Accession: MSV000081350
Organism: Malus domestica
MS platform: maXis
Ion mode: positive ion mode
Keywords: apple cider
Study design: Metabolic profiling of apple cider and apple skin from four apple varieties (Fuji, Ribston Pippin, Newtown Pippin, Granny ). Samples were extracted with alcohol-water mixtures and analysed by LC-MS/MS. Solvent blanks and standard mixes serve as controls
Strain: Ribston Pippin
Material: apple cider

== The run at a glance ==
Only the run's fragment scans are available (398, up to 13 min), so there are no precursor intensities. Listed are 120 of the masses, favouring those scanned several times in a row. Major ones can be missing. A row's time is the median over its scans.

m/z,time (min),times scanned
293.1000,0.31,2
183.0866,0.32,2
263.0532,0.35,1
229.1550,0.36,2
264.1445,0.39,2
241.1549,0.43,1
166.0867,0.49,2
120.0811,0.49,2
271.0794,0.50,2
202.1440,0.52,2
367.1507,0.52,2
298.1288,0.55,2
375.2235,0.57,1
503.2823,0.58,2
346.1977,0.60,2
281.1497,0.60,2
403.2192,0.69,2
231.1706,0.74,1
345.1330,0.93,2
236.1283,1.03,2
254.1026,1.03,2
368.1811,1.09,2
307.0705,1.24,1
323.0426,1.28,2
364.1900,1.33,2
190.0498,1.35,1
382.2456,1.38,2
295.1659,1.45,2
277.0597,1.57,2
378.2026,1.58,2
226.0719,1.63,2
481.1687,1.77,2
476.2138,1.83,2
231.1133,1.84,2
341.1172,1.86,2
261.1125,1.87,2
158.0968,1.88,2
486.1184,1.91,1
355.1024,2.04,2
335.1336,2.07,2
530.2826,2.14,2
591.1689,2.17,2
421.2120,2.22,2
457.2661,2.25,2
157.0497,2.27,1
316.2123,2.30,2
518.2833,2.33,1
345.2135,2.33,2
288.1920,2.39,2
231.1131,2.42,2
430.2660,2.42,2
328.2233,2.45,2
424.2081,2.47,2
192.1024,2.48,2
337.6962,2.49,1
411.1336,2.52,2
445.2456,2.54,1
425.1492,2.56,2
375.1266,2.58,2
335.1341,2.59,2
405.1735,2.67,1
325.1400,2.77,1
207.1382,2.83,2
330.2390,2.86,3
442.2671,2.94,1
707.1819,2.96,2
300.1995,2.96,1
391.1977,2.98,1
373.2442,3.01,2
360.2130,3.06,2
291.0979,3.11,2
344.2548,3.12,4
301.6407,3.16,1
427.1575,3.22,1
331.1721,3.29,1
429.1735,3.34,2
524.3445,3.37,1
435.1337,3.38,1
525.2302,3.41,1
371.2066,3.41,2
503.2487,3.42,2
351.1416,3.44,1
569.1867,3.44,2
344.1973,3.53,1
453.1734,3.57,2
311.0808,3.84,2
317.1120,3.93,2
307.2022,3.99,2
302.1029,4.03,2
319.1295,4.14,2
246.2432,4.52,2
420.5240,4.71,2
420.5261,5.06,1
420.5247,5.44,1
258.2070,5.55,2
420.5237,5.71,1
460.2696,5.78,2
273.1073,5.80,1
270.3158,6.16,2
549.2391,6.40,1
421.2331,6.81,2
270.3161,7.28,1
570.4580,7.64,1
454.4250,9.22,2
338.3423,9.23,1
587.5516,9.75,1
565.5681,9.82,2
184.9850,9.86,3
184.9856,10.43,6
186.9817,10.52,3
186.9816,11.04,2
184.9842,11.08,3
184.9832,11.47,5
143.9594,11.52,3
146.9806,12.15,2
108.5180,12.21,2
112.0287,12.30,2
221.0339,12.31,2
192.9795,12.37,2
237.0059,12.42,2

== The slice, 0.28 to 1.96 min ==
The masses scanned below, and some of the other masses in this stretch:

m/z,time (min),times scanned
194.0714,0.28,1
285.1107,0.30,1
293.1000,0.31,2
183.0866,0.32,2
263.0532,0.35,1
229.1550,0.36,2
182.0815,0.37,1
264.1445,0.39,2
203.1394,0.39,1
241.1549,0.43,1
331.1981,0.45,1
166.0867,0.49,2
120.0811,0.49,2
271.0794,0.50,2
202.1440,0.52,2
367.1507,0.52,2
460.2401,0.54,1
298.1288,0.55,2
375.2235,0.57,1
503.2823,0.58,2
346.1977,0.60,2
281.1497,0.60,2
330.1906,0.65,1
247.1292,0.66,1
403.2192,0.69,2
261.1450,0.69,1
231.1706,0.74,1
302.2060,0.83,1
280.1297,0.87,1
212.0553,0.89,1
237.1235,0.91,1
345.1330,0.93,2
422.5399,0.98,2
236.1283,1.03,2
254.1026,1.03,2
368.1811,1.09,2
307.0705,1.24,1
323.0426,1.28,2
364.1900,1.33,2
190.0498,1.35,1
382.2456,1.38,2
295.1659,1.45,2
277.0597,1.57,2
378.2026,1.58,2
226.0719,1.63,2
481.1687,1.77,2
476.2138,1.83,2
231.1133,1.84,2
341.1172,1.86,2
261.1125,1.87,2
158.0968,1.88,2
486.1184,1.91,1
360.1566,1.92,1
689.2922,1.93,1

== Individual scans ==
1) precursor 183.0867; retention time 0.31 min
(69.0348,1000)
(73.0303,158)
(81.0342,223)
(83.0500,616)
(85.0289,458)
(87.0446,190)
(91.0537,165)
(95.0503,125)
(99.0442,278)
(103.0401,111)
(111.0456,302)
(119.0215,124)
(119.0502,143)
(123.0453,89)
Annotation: The ion is C6H15O6+. A better scan would help confirm this.

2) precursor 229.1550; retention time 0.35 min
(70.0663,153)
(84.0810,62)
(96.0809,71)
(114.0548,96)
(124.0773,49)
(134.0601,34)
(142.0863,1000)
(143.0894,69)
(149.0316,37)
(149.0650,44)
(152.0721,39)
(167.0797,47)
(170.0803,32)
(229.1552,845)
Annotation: Tentatively Tmap, CC(C(=O)N1CCCC1C(=O)[O-])[N+](C)(C)C (C11H21N2O3, [M]+). A better scan would help confirm this.
Fragment ions:
  70.0663 = C4H8N+ (loss of C7H13NO3)
  84.0810 = C5H10N+ (loss of C6H11NO3)
  96.0809 = C6H10N+ (loss of C5H11NO3)
  114.0548 = C5H8NO2+ (loss of C6H13NO)
  142.0863 = C7H12NO2+ (loss of C4H9NO)
  229.1552 = C11H21N2O3+ (precursor)
Candidates for C11H20N2O3 [M]+, with the chance of each:
  Tmap, CC(C(=O)N1CCCC1C(=O)[O-])[N+](C)(C)C, p=0.63
  none of these, p=0.37

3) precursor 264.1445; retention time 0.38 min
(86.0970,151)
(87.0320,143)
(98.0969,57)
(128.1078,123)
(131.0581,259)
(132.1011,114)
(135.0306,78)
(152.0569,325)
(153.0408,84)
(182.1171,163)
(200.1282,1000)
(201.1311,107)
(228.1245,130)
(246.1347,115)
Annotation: Ion C11H22NO6+, likely [M+H]+ of C11H21NO6; structure open.
Fragment ions:
  86.0970 = C5H12N+ (loss of C6H10O6)
  98.0969 = C6H12N+ (loss of C5H10O6)
  128.1078 = C7H14NO+ (loss of C4H8O5)
  182.1171 = C10H16NO2+
  200.1282 = C10H18NO3+ (loss of CH2O2 + H2O)
  228.1245 = C11H18NO4+ (loss of 2 H2O)
  246.1347 = C11H20NO5+ (loss of H2O)
Candidates for C11H21NO6 [M+H]+, with the chance of each:
  CC(C)CC(NCC(=O)C(O)C(O)CO)C(=O)O, p=0.19
  CC(C)CC(NCC1(O)OCC(O)C1O)C(=O)O (in silico), p=0.16
  none of these, p=0.65

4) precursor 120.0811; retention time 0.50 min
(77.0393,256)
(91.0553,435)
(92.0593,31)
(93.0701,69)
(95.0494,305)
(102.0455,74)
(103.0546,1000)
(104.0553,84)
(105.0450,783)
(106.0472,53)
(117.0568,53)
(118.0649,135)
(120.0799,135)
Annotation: The ion is C8H10N+. May be an in-source fragment.
Fragment ions:
  77.0393 = C6H5+ (loss of C2H5N)
  91.0553 = C7H7+ (loss of CH3N)
  93.0701 = C7H9+ (loss of HCN)
  103.0546 = C8H7+ (loss of NH3)
  120.0799 = C8H10N+ (precursor)

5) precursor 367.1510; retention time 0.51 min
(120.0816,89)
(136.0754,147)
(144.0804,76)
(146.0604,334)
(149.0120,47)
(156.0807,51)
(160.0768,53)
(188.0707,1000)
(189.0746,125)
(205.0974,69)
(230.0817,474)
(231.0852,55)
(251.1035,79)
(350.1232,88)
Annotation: Ion C17H23N2O7+, likely [M+H]+ of C17H22N2O7; structure open.
Fragment ions:
  120.0816 = C8H10N+
  136.0754 = C8H10NO+
  144.0804 = C10H10N+
  146.0604 = C9H8NO+
  156.0807 = C11H10N+
  160.0768 = C10H10NO+
  188.0707 = C11H10NO2+ (loss of C6H13NO5)
  205.0974 = C11H13N2O2+ (loss of C6H10O5)
  230.0817 = C13H12NO3+ (loss of C4H11NO4)
  251.1035 = C12H15N2O4+ (loss of C5H8O3)
  350.1232 = C17H20NO7+ (loss of NH3)
Candidates for C17H22N2O7 [M+H]+, with the chance of each:
  Tryptophan 2-C-mannoside, NC(Cc1c(C2OC(CO)C(O)C(O)C2O)[nH]c2ccccc12)C(=O)O, p=0.29
  1-beta-D-Glucopyranosyl-L-tryptophan, NC(Cc1cn(C2OC(CO)C(O)C(O)C2O)c2ccccc12)C(=O)O, p=0.09
  NC(Cc1c[nH]c2ccccc12)C(=O)OC1C(O)OC(CO)C(O)C1O, p=0.04
  none of these, p=0.58

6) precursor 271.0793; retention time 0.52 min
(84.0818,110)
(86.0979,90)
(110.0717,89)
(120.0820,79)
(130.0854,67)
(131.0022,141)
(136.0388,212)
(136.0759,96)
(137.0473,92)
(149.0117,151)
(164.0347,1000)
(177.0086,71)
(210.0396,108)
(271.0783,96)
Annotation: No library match. Formula: undetermined. Fragments with one fitting formula: 136.0759 C8H10NO+, 110.0717 C5H8N3+.

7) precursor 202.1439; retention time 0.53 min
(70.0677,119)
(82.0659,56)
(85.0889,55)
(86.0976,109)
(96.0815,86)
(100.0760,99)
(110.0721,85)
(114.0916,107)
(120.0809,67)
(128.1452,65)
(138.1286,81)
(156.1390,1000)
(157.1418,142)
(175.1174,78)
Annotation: Ion C10H20NO3+, likely [M+H]+ of C10H19NO3; structure open. Likely class: Carboxylic acids and derivatives.
Fragment ions:
  82.0659 = C5H8N+ (loss of C5H12O3)
  86.0976 = C5H12N+ (loss of C5H8O3)
  96.0815 = C6H10N+ (loss of C4H10O3)
  100.0760 = C5H10NO+ (loss of C5H10O2)
  114.0916 = C6H12NO+ (loss of C4H8O2)
  120.0809 = C8H10N+
  138.1286 = C9H16N+ (loss of CH2O2 + H2O)
  156.1390 = C9H18NO+ (loss of CH2O2)
Candidates for C10H19NO3 [M+H]+, with the chance of each:
  CC(=O)C(C)NC(CC(C)C)C(=O)O (in silico), p=0.17
  4-methyl-2-(2-oxobutylamino)pentanoic acid, CCC(=O)CNC(CC(C)C)C(=O)O, p=0.07
  none of these, p=0.76

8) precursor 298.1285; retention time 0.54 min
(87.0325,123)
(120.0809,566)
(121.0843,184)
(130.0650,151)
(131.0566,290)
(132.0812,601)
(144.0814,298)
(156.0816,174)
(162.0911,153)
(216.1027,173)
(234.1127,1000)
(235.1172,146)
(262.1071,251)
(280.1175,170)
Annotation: Ion C14H20NO6+, likely [M+H]+ of C14H19NO6; structure open. Likely class: Carboxylic acids and derivatives.
Fragment ions:
  120.0809 = C8H10N+ (loss of C6H10O6)
  130.0650 = C9H8N+ (loss of C5H12O6)
  132.0812 = C9H10N+ (loss of C5H10O6)
  144.0814 = C10H10N+ (loss of C4H10O6)
  156.0816 = C11H10N+
  162.0911 = C10H12NO+ (loss of C4H8O5)
  216.1027 = C13H14NO2+
  234.1127 = C13H16NO3+ (loss of CH2O2 + H2O)
  262.1071 = C14H16NO4+ (loss of 2 H2O)
  280.1175 = C14H18NO5+ (loss of H2O)
Candidates for C14H19NO6 [M+H]+, with the chance of each:
  O=C(O)C(Cc1ccccc1)NCC1(O)OCC(O)C1O, p=0.28
  O=CC(NC(Cc1ccccc1)C(=O)O)C(O)C(O)CO (in silico), p=0.05
  O=C(O)C(Cc1ccccc1)N=CC(O)C(O)C(O)CO (in silico), p=0.03
  none of these, p=0.64

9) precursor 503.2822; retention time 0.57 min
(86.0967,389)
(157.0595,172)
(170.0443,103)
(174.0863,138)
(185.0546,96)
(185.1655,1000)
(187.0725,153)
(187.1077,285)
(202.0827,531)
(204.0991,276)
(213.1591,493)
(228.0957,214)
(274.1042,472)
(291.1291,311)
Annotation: Ion C21H39N6O8+, likely [M+H]+ of C21H38N6O8; structure open.
Fragment ions:
  86.0967 = C5H12N+
  170.0443 = C7H8NO4+
  185.1655 = C10H21N2O+
  187.1077 = C8H15N2O3+
  202.0827 = C7H12N3O4+
  204.0991 = C7H14N3O4+
  274.1042 = C10H16N3O6+

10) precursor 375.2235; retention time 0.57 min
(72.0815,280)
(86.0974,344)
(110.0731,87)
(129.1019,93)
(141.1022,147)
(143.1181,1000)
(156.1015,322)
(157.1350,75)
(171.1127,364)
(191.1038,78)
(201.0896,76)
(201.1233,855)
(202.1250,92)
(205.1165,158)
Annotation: Ion C16H31N4O6+, likely [M+H]+ of C16H30N4O6; structure open. Likely class: Polypeptides.
Fragment ions:
  72.0815 = C4H10N+
  86.0974 = C5H12N+
  129.1019 = C6H13N2O+
  141.1022 = C7H13N2O+
  143.1181 = C7H15N2O+
  156.1015 = C8H14NO2+
  171.1127 = C8H15N2O2+
  191.1038 = C7H15N2O4+ (loss of C9H16N2O2)
  201.1233 = C9H17N2O3+ (loss of C7H14N2O3)

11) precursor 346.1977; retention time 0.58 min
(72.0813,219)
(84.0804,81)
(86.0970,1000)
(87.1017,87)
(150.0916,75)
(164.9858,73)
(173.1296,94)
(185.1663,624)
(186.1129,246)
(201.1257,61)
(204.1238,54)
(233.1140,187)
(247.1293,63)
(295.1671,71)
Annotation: Tentatively Leu-Asp-Val, CC(C)CC(N)C(=O)NC(CC(=O)O)C(=O)NC(C(=O)O)C(C)C or a related isomer (C15H27N3O6, [M+H]+).
Fragment ions:
  72.0813 = C4H10N+
  84.0804 = C5H10N+
  86.0970 = C5H12N+
  150.0916 = C9H12NO+ (loss of C6H16N2O5)
  173.1296 = C8H17N2O2+ (loss of C7H11NO4)
  185.1663 = C10H21N2O+ (loss of C5H7NO5)
  186.1129 = C9H16NO3+ (loss of C6H12N2O3)
  204.1238 = C9H18NO4+ (loss of C6H10N2O2)
  233.1140 = C9H17N2O5+ (loss of C6H11NO)
  247.1293 = C10H19N2O5+ (loss of C5H9NO)

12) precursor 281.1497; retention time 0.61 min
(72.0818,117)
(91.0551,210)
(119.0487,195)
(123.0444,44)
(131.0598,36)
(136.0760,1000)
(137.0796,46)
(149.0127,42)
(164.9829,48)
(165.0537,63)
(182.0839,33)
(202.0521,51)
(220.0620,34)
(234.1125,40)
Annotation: Ion C14H21N2O4+, likely [M+H]+ of C14H20N2O4; structure open.
Fragment ions:
  72.0818 = C4H10N+
  91.0551 = C7H7+ (loss of C7H14N2O4)
  119.0487 = C8H7O+ (loss of C6H14N2O3)
  123.0444 = C7H7O2+ (loss of C7H14N2O2)
  136.0760 = C8H10NO+ (loss of C6H11NO3)
  234.1125 = C13H16NO3+ (loss of CH5NO)
Candidates for C14H20N2O4 [M+H]+, with the chance of each:
  CCCC(N)C(=O)NC(Cc1ccc(O)cc1)C(=O)O, p=0.11
  Tyrosyl-Valine, CC(C)C(NC(=O)C(N)Cc1ccc(O)cc1)C(=O)O, p=0.05
  CCC(CN)C(=O)NC(Cc1ccc(O)cc1)C(=O)O, p=0.03
  none of these, p=0.81

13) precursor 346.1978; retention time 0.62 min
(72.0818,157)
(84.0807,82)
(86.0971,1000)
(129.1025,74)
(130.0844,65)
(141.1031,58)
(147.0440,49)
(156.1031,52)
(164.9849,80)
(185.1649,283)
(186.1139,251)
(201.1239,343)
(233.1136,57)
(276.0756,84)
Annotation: Ion C15H28N3O6+, likely [M+H]+ of C15H27N3O6; structure open. Likely class: Polypeptides.
Fragment ions:
  72.0818 = C4H10N+
  84.0807 = C5H10N+
  86.0971 = C5H12N+
  129.1025 = C6H13N2O+
  141.1031 = C7H13N2O+
  147.0440 = C9H7O2+
  156.1031 = C8H14NO2+ (loss of C7H14N2O4)
  185.1649 = C10H21N2O+ (loss of C5H7NO5)
  186.1139 = C9H16NO3+ (loss of C6H12N2O3)
  201.1239 = C9H17N2O3+ (loss of C6H11NO3)
  233.1136 = C9H17N2O5+ (loss of C6H11NO)

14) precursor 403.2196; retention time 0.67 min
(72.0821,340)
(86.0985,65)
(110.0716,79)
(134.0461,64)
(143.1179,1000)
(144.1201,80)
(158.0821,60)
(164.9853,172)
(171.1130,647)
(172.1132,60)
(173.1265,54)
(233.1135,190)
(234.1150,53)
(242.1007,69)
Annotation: Ion C17H31N4O7+, likely [M+H]+ of C17H30N4O7; structure open.
Fragment ions:
  110.0716 = C5H8N3+
  134.0461 = C4H8NO4+
  143.1179 = C7H15N2O+
  158.0821 = C7H12NO3+
  171.1130 = C8H15N2O2+
  172.1132 = C12H14N+
  233.1135 = C9H17N2O5+ (loss of C8H14N2O2)

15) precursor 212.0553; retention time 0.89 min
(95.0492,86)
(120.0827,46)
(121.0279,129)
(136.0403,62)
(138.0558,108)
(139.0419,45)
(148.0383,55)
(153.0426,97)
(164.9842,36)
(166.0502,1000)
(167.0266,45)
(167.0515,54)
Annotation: Ion C9H10NO5+, likely [M+H]+ of C9H9NO5; structure open.
Fragment ions:
  95.0492 = C6H7O+ (loss of C3H3NO4)
  121.0279 = C7H5O2+ (loss of C2H5NO3)
  136.0403 = C7H6NO2+ (loss of C2H4O3)
  138.0558 = C7H8NO2+ (loss of C2H2O3)
  166.0502 = C8H8NO3+ (loss of CH2O2)
Candidates for C9H9NO5 [M+H]+, with the chance of each:
  O=C(O)CNc1cc(C(=O)O)ccc1O (in silico), p=0.17
  none of these, p=0.83

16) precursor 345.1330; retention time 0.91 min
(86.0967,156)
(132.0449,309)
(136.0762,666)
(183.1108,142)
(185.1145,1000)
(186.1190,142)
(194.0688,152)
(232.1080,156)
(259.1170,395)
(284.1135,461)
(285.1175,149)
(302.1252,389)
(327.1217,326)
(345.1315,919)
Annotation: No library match. Formula: undetermined. Neutral losses: H2O to 327.1217. Fragments with one fitting formula: 136.0762 C8H10NO+, 86.0967 C5H12N+. Possible markers: 136.0762 (tyrosine immonium), 86.0967 (leucine or isoleucine immonium).

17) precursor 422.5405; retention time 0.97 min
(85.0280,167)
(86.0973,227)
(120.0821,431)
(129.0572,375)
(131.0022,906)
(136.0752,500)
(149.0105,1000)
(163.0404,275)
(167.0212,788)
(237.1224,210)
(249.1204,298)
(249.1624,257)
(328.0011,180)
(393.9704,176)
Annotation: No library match. Formula: undetermined. Fragments with one fitting formula: 86.0973 C5H12N+, 85.0280 C4H5O2+. Possible markers: 86.0973 (leucine or isoleucine immonium).

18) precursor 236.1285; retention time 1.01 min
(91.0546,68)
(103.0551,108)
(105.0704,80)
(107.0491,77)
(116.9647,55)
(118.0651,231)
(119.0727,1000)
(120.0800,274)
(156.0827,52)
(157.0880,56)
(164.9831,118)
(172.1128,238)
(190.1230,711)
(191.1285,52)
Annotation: Ion C13H18NO3+, likely [M+H]+ of C13H17NO3; structure open. Likely class: Carboxylic acids and derivatives.
Fragment ions:
  91.0546 = C7H7+ (loss of C6H11NO3)
  103.0551 = C8H7+ (loss of C5H11NO3)
  105.0704 = C8H9+ (loss of C5H9NO3)
  107.0491 = C7H7O+ (loss of C6H11NO2)
  118.0651 = C8H8N+ (loss of C5H10O3)
  119.0727 = C8H9N+•
  172.1128 = C12H14N+ (loss of CH2O2 + H2O)
  190.1230 = C12H16NO+ (loss of CH2O2)
Candidates for C13H17NO3 [M+H]+, with the chance of each:
  CC(=O)C(C)NC(Cc1ccccc1)C(=O)O (in silico), p=0.19
  none of these, p=0.81

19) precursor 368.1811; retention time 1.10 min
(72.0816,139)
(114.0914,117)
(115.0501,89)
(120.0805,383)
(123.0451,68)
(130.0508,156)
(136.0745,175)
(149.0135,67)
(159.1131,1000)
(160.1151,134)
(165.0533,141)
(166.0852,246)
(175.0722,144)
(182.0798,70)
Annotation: Ion formula probably C17H26N3O6+.
Fragment ions:
  72.0816 = C4H10N+
  114.0914 = C6H12NO+
  115.0501 = C4H7N2O2+
  120.0805 = C8H10N+
  123.0451 = C7H7O2+
  130.0508 = C5H8NO3+
  159.1131 = C7H15N2O2+
  165.0533 = C7H7N3O2+•
  175.0722 = C6H11N2O4+ (loss of C11H15NO2)

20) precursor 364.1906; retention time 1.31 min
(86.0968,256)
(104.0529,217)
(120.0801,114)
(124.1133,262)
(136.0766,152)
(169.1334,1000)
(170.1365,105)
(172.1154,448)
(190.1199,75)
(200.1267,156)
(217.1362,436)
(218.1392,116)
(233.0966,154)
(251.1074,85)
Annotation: Ion C15H30N3O5S+, likely [M+H]+ of C15H29N3O5S; structure open.
Fragment ions:
  86.0968 = C5H12N+
  104.0529 = C4H10NS+
  120.0801 = C8H10N+
  124.1133 = C8H14N+
  136.0766 = C8H10NO+
  169.1334 = C9H17N2O+ (loss of C6H13NO4S)
  172.1154 = C9H18NS+ (loss of C6H12N2O5)
  190.1199 = C7H16N3O3+ (loss of C8H14O2S)
  233.0966 = C9H17N2O3S+ (loss of C6H13NO2)
  251.1074 = C9H19N2O4S+ (loss of C6H11NO)
Candidates for C15H29N3O5S [M+H]+, with the chance of each:
  Leu-Met-Thr, CSCCC(NC(=O)C(N)CC(C)C)C(=O)NC(C(=O)O)C(C)O, p=0.06
  Ile-Met-Thr, CCC(C)C(N)C(=O)NC(CCSC)C(=O)NC(C(=O)O)C(C)O, p=0.04
  none of these, p=0.90

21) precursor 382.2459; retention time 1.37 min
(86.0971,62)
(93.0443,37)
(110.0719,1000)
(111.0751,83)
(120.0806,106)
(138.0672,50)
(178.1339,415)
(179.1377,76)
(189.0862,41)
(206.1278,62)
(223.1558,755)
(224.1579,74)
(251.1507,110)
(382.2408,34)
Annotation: Ion C18H32N5O4+, likely [M+H]+ of C18H31N5O4; structure open. Likely class: Polypeptides.
Fragment ions:
  86.0971 = C5H12N+
  110.0719 = C5H8N3+
  120.0806 = C8H10N+
  138.0672 = C6H8N3O+
  178.1339 = C10H16N3+
  223.1558 = C11H19N4O+ (loss of C7H13NO3)
  251.1507 = C12H19N4O2+ (loss of C6H13NO2)
Candidates for C18H31N5O4 [M+H]+, with the chance of each:
  CC(C)CC(NC(=O)C(CC(C)C)NC(=O)C(N)Cc1cnc[nH]1)C(=O)O, p=0.16
  CCC(C)C(NC(=O)C(CC(C)C)NC(=O)C(N)Cc1cnc[nH]1)C(=O)O, p=0.08
  CCC(C)C(NC(=O)C(NC(=O)C(N)Cc1cnc[nH]1)C(C)CC)C(=O)O, p=0.08
  CCC(C)C(NC(=O)C(N)Cc1cnc[nH]1)C(=O)NC(CC(C)C)C(=O)O, p=0.06
  none of these, p=0.62

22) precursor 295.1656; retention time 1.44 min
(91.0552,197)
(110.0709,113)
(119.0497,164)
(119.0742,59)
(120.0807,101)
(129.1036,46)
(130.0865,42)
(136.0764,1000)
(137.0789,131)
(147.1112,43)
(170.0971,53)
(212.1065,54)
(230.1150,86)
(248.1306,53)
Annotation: [M+H]+ of C15H22N2O4: H-Tyr-Leu-OH, CC(C)CC(NC(=O)C(N)Cc1ccc(O)cc1)C(=O)O, or an isomer much like it. Likely class: Carboxylic acids and derivatives.
Fragment ions:
  91.0552 = C7H7+
  119.0497 = C8H7O+ (loss of C7H16N2O3)
  120.0807 = C8H10N+ (loss of C7H13NO4)
  130.0865 = C6H12NO2+ (loss of C9H11NO2)
  136.0764 = C8H10NO+ (loss of C7H13NO3)
  170.0971 = C12H12N+
  212.1065 = C14H14NO+
Candidates for C15H22N2O4 [M+H]+, with the chance of each:
  H-Tyr-Leu-OH, CC(C)CC(NC(=O)C(N)Cc1ccc(O)cc1)C(=O)O, p=0.19
  H-Tyr-Ile-OH, CCC(C)C(NC(=O)C(N)Cc1ccc(O)cc1)C(=O)O, p=0.09
  none of these, p=0.72

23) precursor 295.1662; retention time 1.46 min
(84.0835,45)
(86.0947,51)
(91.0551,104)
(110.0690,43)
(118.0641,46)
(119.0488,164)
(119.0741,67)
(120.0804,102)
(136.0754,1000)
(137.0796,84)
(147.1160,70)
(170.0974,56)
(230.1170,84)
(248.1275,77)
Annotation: Likely H-Tyr-Ile-OH, CCC(C)C(NC(=O)C(N)Cc1ccc(O)cc1)C(=O)O or a close isomer (C15H22N2O4, [M+H]+). Likely class: Carboxylic acids and derivatives. A better scan would help confirm this.
Fragment ions:
  91.0551 = C7H7+
  119.0488 = C8H7O+ (loss of C7H16N2O3)
  120.0804 = C8H10N+ (loss of C7H13NO4)
  136.0754 = C8H10NO+ (loss of C7H13NO3)
  170.0974 = C12H12N+
Candidates for C15H22N2O4 [M+H]+, with the chance of each:
  H-Tyr-Ile-OH, CCC(C)C(NC(=O)C(N)Cc1ccc(O)cc1)C(=O)O, p=0.29
  H-Tyr-Leu-OH, CC(C)CC(NC(=O)C(N)Cc1ccc(O)cc1)C(=O)O, p=0.15
  H-Leu-Tyr-OH, CC(C)CC(N)C(=O)NC(Cc1ccc(O)cc1)C(=O)O, p=0.03
  none of these, p=0.53

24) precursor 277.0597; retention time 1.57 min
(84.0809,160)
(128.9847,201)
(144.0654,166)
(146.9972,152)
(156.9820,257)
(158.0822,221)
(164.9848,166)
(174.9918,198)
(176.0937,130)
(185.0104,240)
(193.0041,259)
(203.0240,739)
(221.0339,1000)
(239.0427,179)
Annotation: Likely metal adduct ion.

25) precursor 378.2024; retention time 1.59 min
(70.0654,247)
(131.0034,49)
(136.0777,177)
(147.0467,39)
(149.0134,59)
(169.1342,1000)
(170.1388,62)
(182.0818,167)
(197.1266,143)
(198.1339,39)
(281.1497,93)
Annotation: Tentatively Pro-Val-Tyr, CC(C)C(NC(=O)C1CCCN1)C(=O)NC(Cc1ccc(O)cc1)C(=O)O or a related isomer (C19H27N3O5, [M+H]+).
Fragment ions:
  70.0654 = C4H8N+
  169.1342 = C9H17N2O+
  182.0818 = C9H12NO3+ (loss of C10H16N2O2)
  281.1497 = C14H21N2O4+ (loss of C5H7NO)

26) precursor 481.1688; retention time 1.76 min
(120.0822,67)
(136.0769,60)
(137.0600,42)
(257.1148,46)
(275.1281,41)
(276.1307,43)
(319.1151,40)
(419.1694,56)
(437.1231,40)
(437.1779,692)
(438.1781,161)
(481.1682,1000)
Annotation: Ion C21H30NaO11+, likely [M+Na]+ of C21H30O11; structure open.
Fragment ions:
  137.0600 = C8H9O2+
  257.1148 = C14H18NaO3+
  275.1281 = C16H19O4+
  319.1151 = C15H20NaO6+ (loss of C6H10O5)
  419.1694 = C20H28NaO8+ (loss of CH2O3)
  437.1779 = C20H30NaO9+ (loss of CO2)
  481.1682 = C21H30NaO11+ (precursor)

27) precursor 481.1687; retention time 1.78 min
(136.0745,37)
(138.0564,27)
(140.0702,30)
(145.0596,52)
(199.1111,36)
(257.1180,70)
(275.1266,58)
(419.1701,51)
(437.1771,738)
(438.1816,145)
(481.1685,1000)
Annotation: Ion C21H30NaO11+, likely [M+Na]+ of C21H30O11; structure open.

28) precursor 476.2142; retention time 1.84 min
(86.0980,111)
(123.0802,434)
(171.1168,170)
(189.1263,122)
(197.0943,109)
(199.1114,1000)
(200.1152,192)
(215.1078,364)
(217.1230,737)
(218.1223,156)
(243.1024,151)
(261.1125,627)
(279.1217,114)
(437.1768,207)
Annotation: Elutes with scan 26, and the two masses fit one molecule, C21H30O11, as [M+Na]+ there and [M+NH4]+ here. The ion is then C21H34NO11+.
Fragment ions:
  123.0802 = C8H11O+
  171.1168 = C13H15+
  199.1114 = C14H15O+
  215.1078 = C14H15O2+
  217.1230 = C14H17O2+
  243.1024 = C15H15O3+
  261.1125 = C15H17O4+
Candidates for C21H30O11 [M+NH4]+, with the chance of each:
  CC(C=CC1(O)C2(C)CC(OC3OC(CO)C(O)C(O)C3O)CC1(C)C(=O)O2)=CC(=O)O, p=0.20
  CC1C(OC2OC(CO)C(O)C(O)C2O)CCC2(C)C(O)c3ccoc3C(O)(C(=O)O)C12, p=0.15
  CC(C=CC1(O)C2(C)CC(OCC3OC(O)C(O)C(O)C3O)CC1(C)C(=O)O2)=CC(=O)O, p=0.14
  none of these, p=0.51

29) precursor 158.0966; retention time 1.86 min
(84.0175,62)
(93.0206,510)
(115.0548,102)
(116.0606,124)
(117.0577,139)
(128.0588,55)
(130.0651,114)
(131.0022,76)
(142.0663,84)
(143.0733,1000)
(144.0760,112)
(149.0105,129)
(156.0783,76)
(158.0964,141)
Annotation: The ion is C11H12N+. May be an in-source fragment.
Fragment ions:
  115.0548 = C9H7+ (loss of C2H5N)
  117.0577 = C8H7N+•
  130.0651 = C9H8N+ (loss of C2H4)
  142.0663 = C10H8N+ (loss of CH4)
  143.0733 = C10H9N+•
  158.0964 = C11H12N+ (precursor)

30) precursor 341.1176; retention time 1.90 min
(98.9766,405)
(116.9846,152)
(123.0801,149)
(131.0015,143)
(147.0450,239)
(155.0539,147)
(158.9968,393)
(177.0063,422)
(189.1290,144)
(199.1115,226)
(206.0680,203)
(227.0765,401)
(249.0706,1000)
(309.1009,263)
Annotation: Probably not a sample metabolite as such: calcium adduct ion, CaC17H21N2O3+.

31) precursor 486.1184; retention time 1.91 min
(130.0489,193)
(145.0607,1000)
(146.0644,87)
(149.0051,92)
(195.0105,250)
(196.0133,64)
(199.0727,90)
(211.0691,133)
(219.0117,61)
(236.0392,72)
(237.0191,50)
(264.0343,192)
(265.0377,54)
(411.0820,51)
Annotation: Ion C19H24N3O10S+, likely [M+H]+ of C19H23N3O10S; structure open. Likely class: Carboxylic acids and derivatives.
Fragment ions:
  145.0607 = C5H9N2O3+
  149.0051 = C8H5OS+
  195.0105 = C7H5N3O2S+•
  199.0727 = C8H11N2O4+
  219.0117 = C11H7O3S+

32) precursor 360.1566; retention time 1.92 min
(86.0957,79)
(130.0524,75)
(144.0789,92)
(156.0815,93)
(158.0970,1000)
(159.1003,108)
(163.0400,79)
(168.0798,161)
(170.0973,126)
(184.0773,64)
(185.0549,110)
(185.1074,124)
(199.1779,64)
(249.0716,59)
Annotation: Ion C18H22N3O5+, likely [M+H]+ of C18H21N3O5; structure open.
Fragment ions:
  86.0957 = C5H12N+
  156.0815 = C11H10N+
  158.0970 = C11H12N+
  163.0400 = C9H7O3+ (loss of C9H15N3O2)
  170.0973 = C12H12N+ (loss of C6H10N2O5)
  185.1074 = C12H13N2+ (loss of C6H9NO5)
Candidates for C18H21N3O5 [M+H]+, with the chance of each:
  CC1NC(C(=O)NC(CCC(=O)O)C(=O)O)Cc2c1[nH]c1ccccc21 (in silico), p=0.22
  none of these, p=0.78

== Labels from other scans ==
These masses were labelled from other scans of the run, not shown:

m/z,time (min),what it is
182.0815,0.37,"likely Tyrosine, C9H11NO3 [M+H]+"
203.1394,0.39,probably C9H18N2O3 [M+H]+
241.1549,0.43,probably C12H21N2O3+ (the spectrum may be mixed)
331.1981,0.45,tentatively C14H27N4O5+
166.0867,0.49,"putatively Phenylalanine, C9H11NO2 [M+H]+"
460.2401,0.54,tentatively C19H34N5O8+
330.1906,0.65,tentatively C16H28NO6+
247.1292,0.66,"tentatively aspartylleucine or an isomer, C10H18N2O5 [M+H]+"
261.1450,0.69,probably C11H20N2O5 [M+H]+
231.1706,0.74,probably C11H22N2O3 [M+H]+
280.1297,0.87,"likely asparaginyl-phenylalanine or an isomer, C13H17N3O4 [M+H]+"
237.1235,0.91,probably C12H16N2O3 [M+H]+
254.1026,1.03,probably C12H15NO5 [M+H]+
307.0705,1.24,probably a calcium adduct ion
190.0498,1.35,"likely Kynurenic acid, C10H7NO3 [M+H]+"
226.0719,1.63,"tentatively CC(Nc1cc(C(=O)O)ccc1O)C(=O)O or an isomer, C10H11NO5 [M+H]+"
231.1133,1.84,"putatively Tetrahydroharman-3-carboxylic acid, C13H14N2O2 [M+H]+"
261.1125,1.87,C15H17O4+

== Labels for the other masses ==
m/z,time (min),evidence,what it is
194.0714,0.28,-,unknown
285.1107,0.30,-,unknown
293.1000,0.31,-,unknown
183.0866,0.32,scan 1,probably C6H15O6+
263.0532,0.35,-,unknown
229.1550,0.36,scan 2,"tentatively Tmap, C11H21N2O3 [M]+"
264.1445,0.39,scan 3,probably C11H21NO6 [M+H]+
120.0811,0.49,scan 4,C8H10N+
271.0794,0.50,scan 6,unknown
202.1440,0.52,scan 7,probably C10H19NO3 [M+H]+
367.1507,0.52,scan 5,probably C17H22N2O7 [M+H]+
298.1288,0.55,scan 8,probably C14H19NO6 [M+H]+
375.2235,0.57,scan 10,probably C16H30N4O6 [M+H]+
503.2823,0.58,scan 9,probably C21H38N6O8 [M+H]+
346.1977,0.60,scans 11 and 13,"tentatively Leu-Asp-Val or an isomer, C15H27N3O6 [M+H]+"
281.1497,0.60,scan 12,probably C14H20N2O4 [M+H]+
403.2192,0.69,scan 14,probably C17H30N4O7 [M+H]+
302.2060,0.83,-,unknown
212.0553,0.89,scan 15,probably C9H9NO5 [M+H]+
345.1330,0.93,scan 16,unknown
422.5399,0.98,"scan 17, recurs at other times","unknown (perhaps background, or a peak's tail)"
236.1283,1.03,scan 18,probably C13H17NO3 [M+H]+
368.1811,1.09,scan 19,tentatively C17H26N3O6+
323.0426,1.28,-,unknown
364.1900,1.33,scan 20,probably C15H29N3O5S [M+H]+
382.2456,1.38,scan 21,probably C18H31N5O4 [M+H]+
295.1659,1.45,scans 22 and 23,"H-Tyr-Leu-OH or an isomer, C15H22N2O4 [M+H]+"
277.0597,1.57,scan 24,probably a metal adduct ion
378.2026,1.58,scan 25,"tentatively Pro-Val-Tyr or an isomer, C19H27N3O5 [M+H]+"
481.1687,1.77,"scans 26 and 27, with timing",probably [M+Na]+ of the molecule that gives 476.2138 (C21H30O11)
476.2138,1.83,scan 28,probably C21H30O11 [M+NH4]+
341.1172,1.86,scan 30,probably a calcium adduct ion
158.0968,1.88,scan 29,C11H12N+
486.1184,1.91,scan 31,probably C19H23N3O10S [M+H]+
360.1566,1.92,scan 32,probably C18H21N3O5 [M+H]+
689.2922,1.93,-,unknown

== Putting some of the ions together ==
- At 1.83 min, 2 masses probably come from one molecule, C21H30O11: 476.2138 [M+NH4]+ and 481.1687 [M+Na]+.